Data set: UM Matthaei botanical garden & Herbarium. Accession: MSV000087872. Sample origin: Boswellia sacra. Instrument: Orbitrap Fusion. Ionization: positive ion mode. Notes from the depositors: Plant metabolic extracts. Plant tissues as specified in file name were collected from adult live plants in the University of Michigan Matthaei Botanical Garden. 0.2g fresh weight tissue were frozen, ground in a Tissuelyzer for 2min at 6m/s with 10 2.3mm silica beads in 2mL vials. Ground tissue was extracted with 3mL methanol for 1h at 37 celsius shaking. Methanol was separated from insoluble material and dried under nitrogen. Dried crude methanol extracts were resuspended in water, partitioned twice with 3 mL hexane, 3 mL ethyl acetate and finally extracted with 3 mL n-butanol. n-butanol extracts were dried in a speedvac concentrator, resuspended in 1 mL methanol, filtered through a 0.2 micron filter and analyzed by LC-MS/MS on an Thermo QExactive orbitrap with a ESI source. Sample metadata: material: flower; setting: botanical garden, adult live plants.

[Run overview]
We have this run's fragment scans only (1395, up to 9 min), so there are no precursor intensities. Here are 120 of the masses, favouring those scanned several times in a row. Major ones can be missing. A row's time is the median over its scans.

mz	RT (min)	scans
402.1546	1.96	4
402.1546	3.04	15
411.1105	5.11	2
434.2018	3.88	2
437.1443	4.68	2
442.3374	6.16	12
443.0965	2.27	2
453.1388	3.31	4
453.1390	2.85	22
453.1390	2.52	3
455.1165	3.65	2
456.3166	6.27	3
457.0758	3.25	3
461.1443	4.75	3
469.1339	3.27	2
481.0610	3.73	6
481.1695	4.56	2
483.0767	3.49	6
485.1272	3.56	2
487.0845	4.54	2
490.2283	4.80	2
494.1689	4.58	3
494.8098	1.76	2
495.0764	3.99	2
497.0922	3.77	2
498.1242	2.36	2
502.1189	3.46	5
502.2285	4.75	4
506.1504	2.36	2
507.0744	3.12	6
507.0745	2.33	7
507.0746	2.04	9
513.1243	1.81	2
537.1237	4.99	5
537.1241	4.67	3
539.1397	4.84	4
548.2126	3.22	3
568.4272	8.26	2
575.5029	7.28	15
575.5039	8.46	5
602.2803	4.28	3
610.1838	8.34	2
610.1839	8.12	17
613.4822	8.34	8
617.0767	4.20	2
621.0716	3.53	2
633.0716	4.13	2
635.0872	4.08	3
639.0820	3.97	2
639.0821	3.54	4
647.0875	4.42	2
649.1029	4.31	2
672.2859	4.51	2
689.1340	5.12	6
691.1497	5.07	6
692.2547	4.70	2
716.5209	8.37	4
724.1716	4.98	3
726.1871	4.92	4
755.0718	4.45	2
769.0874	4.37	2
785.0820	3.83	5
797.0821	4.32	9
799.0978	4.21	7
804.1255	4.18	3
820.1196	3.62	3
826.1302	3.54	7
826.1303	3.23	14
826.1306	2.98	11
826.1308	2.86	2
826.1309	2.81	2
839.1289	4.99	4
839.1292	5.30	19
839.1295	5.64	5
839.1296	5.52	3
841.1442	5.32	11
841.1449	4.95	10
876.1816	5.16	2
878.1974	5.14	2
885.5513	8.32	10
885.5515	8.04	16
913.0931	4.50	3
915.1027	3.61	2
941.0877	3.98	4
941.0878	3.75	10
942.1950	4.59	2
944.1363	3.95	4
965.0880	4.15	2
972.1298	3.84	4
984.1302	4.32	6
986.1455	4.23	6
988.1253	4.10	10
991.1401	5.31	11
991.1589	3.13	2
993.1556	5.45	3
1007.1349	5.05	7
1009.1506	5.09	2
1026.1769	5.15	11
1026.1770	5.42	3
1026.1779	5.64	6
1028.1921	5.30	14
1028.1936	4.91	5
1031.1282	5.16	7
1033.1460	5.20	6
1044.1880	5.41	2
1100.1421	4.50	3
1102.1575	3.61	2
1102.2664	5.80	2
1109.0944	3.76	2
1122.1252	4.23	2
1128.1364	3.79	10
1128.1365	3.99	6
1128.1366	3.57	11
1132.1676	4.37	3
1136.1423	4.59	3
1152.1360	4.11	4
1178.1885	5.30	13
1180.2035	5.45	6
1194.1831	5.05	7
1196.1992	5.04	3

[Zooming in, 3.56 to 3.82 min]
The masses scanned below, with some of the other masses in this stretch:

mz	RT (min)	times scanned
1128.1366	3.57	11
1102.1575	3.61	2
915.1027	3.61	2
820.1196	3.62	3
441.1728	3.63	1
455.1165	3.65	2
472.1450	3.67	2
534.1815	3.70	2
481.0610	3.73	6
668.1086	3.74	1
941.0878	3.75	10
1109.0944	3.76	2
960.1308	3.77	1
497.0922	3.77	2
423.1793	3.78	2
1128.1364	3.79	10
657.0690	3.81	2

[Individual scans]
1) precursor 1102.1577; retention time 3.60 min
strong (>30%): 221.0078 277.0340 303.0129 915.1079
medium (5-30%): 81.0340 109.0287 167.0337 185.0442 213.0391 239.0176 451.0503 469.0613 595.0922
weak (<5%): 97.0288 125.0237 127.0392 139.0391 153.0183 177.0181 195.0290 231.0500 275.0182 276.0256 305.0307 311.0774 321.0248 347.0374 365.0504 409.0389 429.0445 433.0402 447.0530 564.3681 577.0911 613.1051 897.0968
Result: Ion C46H40NO31+, likely [M+NH4]+ of C46H36O31; structure open. Estimated probability 0.95. Likely class: Tannins.
Peak assignments: 915.1079 C39H31O26+ loss of C7H9NO5; 469.0613 C19H17O14+; 451.0503 C19H15O13+; 321.0248 C14H9O9+; 277.0340 C13H9O7+; 213.0391 C9H9O6+; 185.0442 C8H9O5+; 167.0337 C8H7O4+; 109.0287 C6H5O2+; 81.0340 C5H5O+
Possible structures for C46H36O31 [M+NH4]+ (probability): O=C(OC1OC2COC(=O)c3cc(O)c(O)c(O)c3-c3c(cc(O)c(O)c3O)C(=O)OC3C2OC(=O)C24CC5(O)OC6(OCC(O)C6O)C2OC2(O)C4c4c(cc(O)c(O)c4OC52O)C(=O)OC13)c1cc(O)c(O)c(O)c1, p=14%; O=C(OC1OC2COC(=O)c3cc(O)c(O)c(O)c3-c3c(cc(O)c(O)c3O)C(=O)OC3C2OC(=O)C24CC5(O)OC6(OCC(O)C6O)C2OC5(O)C2(O)Oc5c(O)c(O)cc(c5C42)C(=O)OC13)c1cc(O)c(O)c(O)c1, p=8%; none of these, p=78%

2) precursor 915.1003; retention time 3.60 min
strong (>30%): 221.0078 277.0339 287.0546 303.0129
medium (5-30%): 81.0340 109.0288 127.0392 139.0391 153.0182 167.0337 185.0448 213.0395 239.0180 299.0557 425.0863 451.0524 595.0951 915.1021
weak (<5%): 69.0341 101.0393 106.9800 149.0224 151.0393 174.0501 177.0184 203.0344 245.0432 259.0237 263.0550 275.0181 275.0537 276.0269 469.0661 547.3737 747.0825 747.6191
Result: Low-mass fragments fit 139.0391 C7H7O3+, 109.0288 C6H5O2+, 81.0340 C5H5O+. No formula scored well. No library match.

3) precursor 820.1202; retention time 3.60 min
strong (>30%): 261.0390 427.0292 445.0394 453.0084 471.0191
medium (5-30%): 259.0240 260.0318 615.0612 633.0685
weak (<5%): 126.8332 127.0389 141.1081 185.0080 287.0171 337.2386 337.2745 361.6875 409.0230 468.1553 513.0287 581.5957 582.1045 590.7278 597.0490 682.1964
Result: Ion C34H30NO23+, likely [M+NH4]+ of C34H26O23; structure open. Estimated probability 0.98. Likely class: Tannins.
Peak assignments: 615.0612 C27H19O17+; 513.0287 C23H13O14+; 471.0191 C21H11O13+; 445.0394 C20H13O12+; 427.0292 C20H11O11+; 261.0390 C13H9O6+; 259.0240 C13H7O6+; 185.0080 C7H5O6+
Possible structures for C34H26O23 [M+NH4]+ (probability): Mallotinic acid, O=C(OC1OC2COC(=O)c3cc(O)c(O)c(O)c3-c3c(cc(Oc4c(C(=O)O)cc(O)c(O)c4O)c(O)c3O)C(=O)OC(C2O)C1O)c1cc(O)c(O)c(O)c1, p=12%; O=C(OC1OC2COC(=O)c3cc(Oc4c(C(=O)O)cc(O)c(O)c4O)c(O)c(O)c3-c3c(cc(O)c(O)c3O)C(=O)OC2C(O)C1O)c1cc(O)c(O)c(O)c1, p=5%; O=C(OC1C(O)OC2COC(=O)c3cc(O)c(O)c(O)c3-c3c(cc(Oc4c(C(=O)O)cc(O)c(O)c4O)c(O)c3O)C(=O)OC2C1O)c1cc(O)c(O)c(O)c1, p=4%; none of these, p=79%

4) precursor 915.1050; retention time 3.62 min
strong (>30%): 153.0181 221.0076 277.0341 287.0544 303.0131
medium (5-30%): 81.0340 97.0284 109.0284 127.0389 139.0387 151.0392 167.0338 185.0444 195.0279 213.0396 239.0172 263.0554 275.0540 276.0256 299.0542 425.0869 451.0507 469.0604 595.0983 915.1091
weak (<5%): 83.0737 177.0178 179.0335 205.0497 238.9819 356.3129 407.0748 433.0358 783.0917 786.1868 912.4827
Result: Composition C39H31O26+; not identified further. Estimated probability 0.96. Likely class: Tannins.
Peak assignments: 915.1091 precursor; 469.0604 C19H17O14+; 451.0507 C19H15O13+; 425.0869 C22H17O9+; 407.0748 C22H15O8+; 299.0542 C16H11O6+; 287.0544 C15H11O6+; 277.0341 C13H9O7+; 275.0540 C14H11O6+; 263.0554 C13H11O6+; 213.0396 C9H9O6+; 205.0497 C11H9O4+; 195.0279 C9H7O5+; 185.0444 C8H9O5+; 179.0335 C9H7O4+; 177.0178 C9H5O4+; 167.0338 C8H7O4+; 153.0181 C7H5O4+; 151.0392 C8H7O3+; 139.0387 C7H7O3+; 109.0284 C6H5O2+; 97.0284 C5H5O2+; 81.0340 C5H5O+

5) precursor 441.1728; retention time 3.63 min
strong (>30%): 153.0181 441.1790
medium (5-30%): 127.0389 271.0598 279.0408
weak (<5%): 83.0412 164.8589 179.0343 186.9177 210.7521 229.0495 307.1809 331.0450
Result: No formula scored well. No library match.

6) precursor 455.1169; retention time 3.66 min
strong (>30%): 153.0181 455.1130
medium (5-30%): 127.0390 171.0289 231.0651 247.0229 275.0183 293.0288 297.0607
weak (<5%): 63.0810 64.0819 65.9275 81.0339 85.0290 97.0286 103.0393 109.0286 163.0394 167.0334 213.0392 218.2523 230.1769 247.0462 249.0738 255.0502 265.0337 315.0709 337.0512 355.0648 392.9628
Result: Ion C20H23O12+, likely [M+H]+ of C20H22O12; structure open. Estimated probability 0.96. Likely class: Organooxygen compounds.
Peak assignments: 455.1130 precursor; 355.0648 C15H15O10+ loss of C5H8O2; 297.0607 C13H13O8+ loss of C7H10O4; 293.0288 C13H9O8+ loss of C7H14O4; 275.0183 C13H7O7+ loss of C7H16O5; 247.0229 C12H7O6+; 231.0651 C13H11O4+; 171.0289 C7H7O5+; 153.0181 C7H5O4+; 103.0393 C4H7O3+
Possible structures for C20H22O12 [M+H]+ (probability): COc1cc(O)cc(OC2OC(COC(=O)c3cc(O)c(O)c(O)c3)C(O)C(O)C2O)c1, p=44%; COc1cc(OC2OC(COC(=O)c3cc(O)c(O)c(O)c3)C(O)C(O)C2O)ccc1O, p=4%; none of these, p=52%

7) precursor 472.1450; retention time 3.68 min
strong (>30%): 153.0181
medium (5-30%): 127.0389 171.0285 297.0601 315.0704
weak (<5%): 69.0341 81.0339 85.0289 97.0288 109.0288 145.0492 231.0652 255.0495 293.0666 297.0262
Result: Ion C20H26NO12+, likely [M+NH4]+ of C20H22O12; structure open. Estimated probability 0.99. Likely class: Organooxygen compounds.
Peak assignments: 315.0704 C13H15O9+ loss of C7H11NO3; 297.0601 C13H13O8+ loss of C7H13NO4; 171.0285 C7H7O5+; 153.0181 C7H5O4+; 97.0288 C5H5O2+
Possible structures for C20H22O12 [M+NH4]+ (probability): COc1cc(OC2OC(COC(=O)c3cc(O)c(O)c(O)c3)C(O)C(O)C2O)ccc1O, p=19%; none of these, p=81%

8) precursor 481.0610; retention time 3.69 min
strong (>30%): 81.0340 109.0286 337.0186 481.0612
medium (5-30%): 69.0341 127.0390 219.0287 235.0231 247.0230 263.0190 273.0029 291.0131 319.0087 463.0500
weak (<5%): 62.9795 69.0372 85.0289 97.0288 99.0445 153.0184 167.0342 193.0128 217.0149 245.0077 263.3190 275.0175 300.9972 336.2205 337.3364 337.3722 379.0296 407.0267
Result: Composition C20H17O14+; not identified further. Estimated probability 0.96.
Peak assignments: 481.0612 precursor; 463.0500 C20H15O13+ loss of H2O; 379.0296 C16H11O11+ loss of C4H6O3; 337.0186 C14H9O10+ loss of C6H8O4; 291.0131 C13H7O8+ loss of C7H10O6; 263.0190 C12H7O7+; 247.0230 C12H7O6+; 235.0231 C11H7O6+; 219.0287 C11H7O5+; 153.0184 C7H5O4+; 109.0286 C6H5O2+; 99.0445 C5H7O2+; 85.0289 C4H5O2+; 81.0340 C5H5O+; 69.0341 C4H5O+

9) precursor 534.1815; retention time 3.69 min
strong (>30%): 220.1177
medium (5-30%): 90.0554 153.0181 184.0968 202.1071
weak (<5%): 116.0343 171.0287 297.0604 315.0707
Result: Composition C22H32NO14+; not identified further. Estimated probability 0.99.
Peak assignments: 220.1177 C9H18NO5+; 202.1071 C9H16NO4+; 184.0968 C9H14NO3+; 153.0181 C7H5O4+; 90.0554 C3H8NO2+

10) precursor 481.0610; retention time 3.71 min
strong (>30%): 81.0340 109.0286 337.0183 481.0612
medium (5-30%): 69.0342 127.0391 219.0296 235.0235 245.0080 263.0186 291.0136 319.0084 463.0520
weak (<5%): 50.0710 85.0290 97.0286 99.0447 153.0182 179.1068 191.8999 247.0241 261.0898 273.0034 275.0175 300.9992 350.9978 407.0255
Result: Composition C20H17O14+; not identified further. Estimated probability 0.96. Likely class: Tannins.
Peak assignments: 481.0612 precursor; 463.0520 C20H15O13+ loss of H2O; 407.0255 C17H11O12+ loss of C3H6O2; 337.0183 C14H9O10+ loss of C6H8O4; 291.0136 C13H7O8+ loss of C7H10O6; 263.0186 C12H7O7+; 247.0241 C12H7O6+; 235.0235 C11H7O6+; 219.0296 C11H7O5+; 109.0286 C6H5O2+; 99.0447 C5H7O2+; 85.0290 C4H5O2+; 81.0340 C5H5O+; 69.0342 C4H5O+

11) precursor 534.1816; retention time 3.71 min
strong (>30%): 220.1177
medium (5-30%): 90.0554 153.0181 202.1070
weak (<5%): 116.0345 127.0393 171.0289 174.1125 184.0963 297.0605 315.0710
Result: Composition C22H32NO14+; not identified further. Estimated probability 0.99.
Peak assignments: 220.1177 C9H18NO5+; 202.1070 C9H16NO4+; 184.0963 C9H14NO3+; 153.0181 C7H5O4+; 90.0554 C3H8NO2+

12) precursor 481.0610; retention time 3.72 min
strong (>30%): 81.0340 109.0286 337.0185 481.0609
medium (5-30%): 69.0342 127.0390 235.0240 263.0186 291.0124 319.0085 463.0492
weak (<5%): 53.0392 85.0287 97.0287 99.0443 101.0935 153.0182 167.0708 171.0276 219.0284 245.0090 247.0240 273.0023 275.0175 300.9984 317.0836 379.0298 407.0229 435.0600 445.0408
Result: Composition C20H17O14+; not identified further. Estimated probability 0.96. Likely class: Tannins.
Peak assignments: 481.0609 precursor; 463.0492 C20H15O13+ loss of H2O; 407.0229 C17H11O12+ loss of C3H6O2; 379.0298 C16H11O11+ loss of C4H6O3; 337.0185 C14H9O10+ loss of C6H8O4; 291.0124 C13H7O8+ loss of C7H10O6; 263.0186 C12H7O7+; 235.0240 C11H7O6+; 219.0284 C11H7O5+; 153.0182 C7H5O4+; 109.0286 C6H5O2+; 99.0443 C5H7O2+; 85.0287 C4H5O2+; 81.0340 C5H5O+; 69.0342 C4H5O+

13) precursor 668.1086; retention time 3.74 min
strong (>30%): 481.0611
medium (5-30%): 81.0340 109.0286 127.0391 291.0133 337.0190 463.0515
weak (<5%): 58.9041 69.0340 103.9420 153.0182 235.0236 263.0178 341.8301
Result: Composition C27H26NO19+; not identified further. Estimated probability 0.95. Likely class: Tannins.
Peak assignments: 481.0611 C20H17O14+ loss of C7H9NO5; 463.0515 C20H15O13+; 337.0190 C14H9O10+; 291.0133 C13H7O8+; 263.0178 C12H7O7+; 235.0236 C11H7O6+; 153.0182 C7H5O4+; 109.0286 C6H5O2+; 81.0340 C5H5O+; 69.0340 C4H5O+

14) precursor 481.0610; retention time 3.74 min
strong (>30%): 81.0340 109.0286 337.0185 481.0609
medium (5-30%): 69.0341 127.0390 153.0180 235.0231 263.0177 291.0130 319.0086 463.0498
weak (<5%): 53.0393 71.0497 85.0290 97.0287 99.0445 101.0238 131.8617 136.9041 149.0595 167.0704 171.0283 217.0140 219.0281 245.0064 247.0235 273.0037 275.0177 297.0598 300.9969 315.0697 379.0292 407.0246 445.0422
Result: Composition C20H17O14+; not identified further. Estimated probability 0.96. Likely class: Tannins.
Peak assignments: 481.0609 precursor; 463.0498 C20H15O13+ loss of H2O; 407.0246 C17H11O12+ loss of C3H6O2; 379.0292 C16H11O11+ loss of C4H6O3; 337.0185 C14H9O10+ loss of C6H8O4; 291.0130 C13H7O8+ loss of C7H10O6; 275.0177 C13H7O7+; 263.0177 C12H7O7+; 235.0231 C11H7O6+; 219.0281 C11H7O5+; 167.0704 C9H11O3+; 153.0180 C7H5O4+; 109.0286 C6H5O2+; 99.0445 C5H7O2+; 85.0290 C4H5O2+; 81.0340 C5H5O+; 69.0341 C4H5O+

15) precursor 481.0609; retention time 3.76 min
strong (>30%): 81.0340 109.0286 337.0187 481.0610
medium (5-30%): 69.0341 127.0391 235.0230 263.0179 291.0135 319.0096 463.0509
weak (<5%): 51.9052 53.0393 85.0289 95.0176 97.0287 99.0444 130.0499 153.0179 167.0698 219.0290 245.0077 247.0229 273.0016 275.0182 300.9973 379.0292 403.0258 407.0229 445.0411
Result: Composition C20H17O14+; not identified further. Estimated probability 0.96. Likely class: Tannins.
Peak assignments: 481.0610 precursor; 463.0509 C20H15O13+ loss of H2O; 407.0229 C17H11O12+ loss of C3H6O2; 379.0292 C16H11O11+ loss of C4H6O3; 337.0187 C14H9O10+ loss of C6H8O4; 291.0135 C13H7O8+ loss of C7H10O6; 275.0182 C13H7O7+; 263.0179 C12H7O7+; 235.0230 C11H7O6+; 219.0290 C11H7O5+; 153.0179 C7H5O4+; 109.0286 C6H5O2+; 99.0444 C5H7O2+; 85.0289 C4H5O2+; 81.0340 C5H5O+; 69.0341 C4H5O+

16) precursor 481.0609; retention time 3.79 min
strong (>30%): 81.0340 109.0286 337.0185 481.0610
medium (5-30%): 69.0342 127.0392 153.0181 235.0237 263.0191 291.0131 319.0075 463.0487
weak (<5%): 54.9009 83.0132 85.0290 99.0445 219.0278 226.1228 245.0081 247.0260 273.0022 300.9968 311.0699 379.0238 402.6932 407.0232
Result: Composition C20H17O14+; not identified further. Estimated probability 0.96. Likely class: Tannins.
Peak assignments: 481.0610 precursor; 407.0232 C17H11O12+ loss of C3H6O2; 337.0185 C14H9O10+ loss of C6H8O4; 291.0131 C13H7O8+ loss of C7H10O6; 263.0191 C12H7O7+; 235.0237 C11H7O6+; 219.0278 C11H7O5+; 153.0181 C7H5O4+; 109.0286 C6H5O2+; 99.0445 C5H7O2+; 85.0290 C4H5O2+; 81.0340 C5H5O+; 69.0342 C4H5O+

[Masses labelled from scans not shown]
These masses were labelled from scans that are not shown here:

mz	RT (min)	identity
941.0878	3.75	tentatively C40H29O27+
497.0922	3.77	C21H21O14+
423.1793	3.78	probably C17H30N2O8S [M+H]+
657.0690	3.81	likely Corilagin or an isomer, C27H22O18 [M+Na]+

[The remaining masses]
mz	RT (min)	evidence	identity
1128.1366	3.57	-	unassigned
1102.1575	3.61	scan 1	probably C46H36O31 [M+NH4]+
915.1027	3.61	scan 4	C39H31O26+
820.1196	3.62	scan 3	probably C34H26O23 [M+NH4]+
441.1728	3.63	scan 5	unassigned
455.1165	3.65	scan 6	probably C20H22O12 [M+H]+
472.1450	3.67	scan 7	probably C20H22O12 [M+NH4]+
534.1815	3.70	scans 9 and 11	C22H32NO14+
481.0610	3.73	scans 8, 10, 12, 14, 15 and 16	C20H17O14+
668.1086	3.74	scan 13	C27H26NO19+
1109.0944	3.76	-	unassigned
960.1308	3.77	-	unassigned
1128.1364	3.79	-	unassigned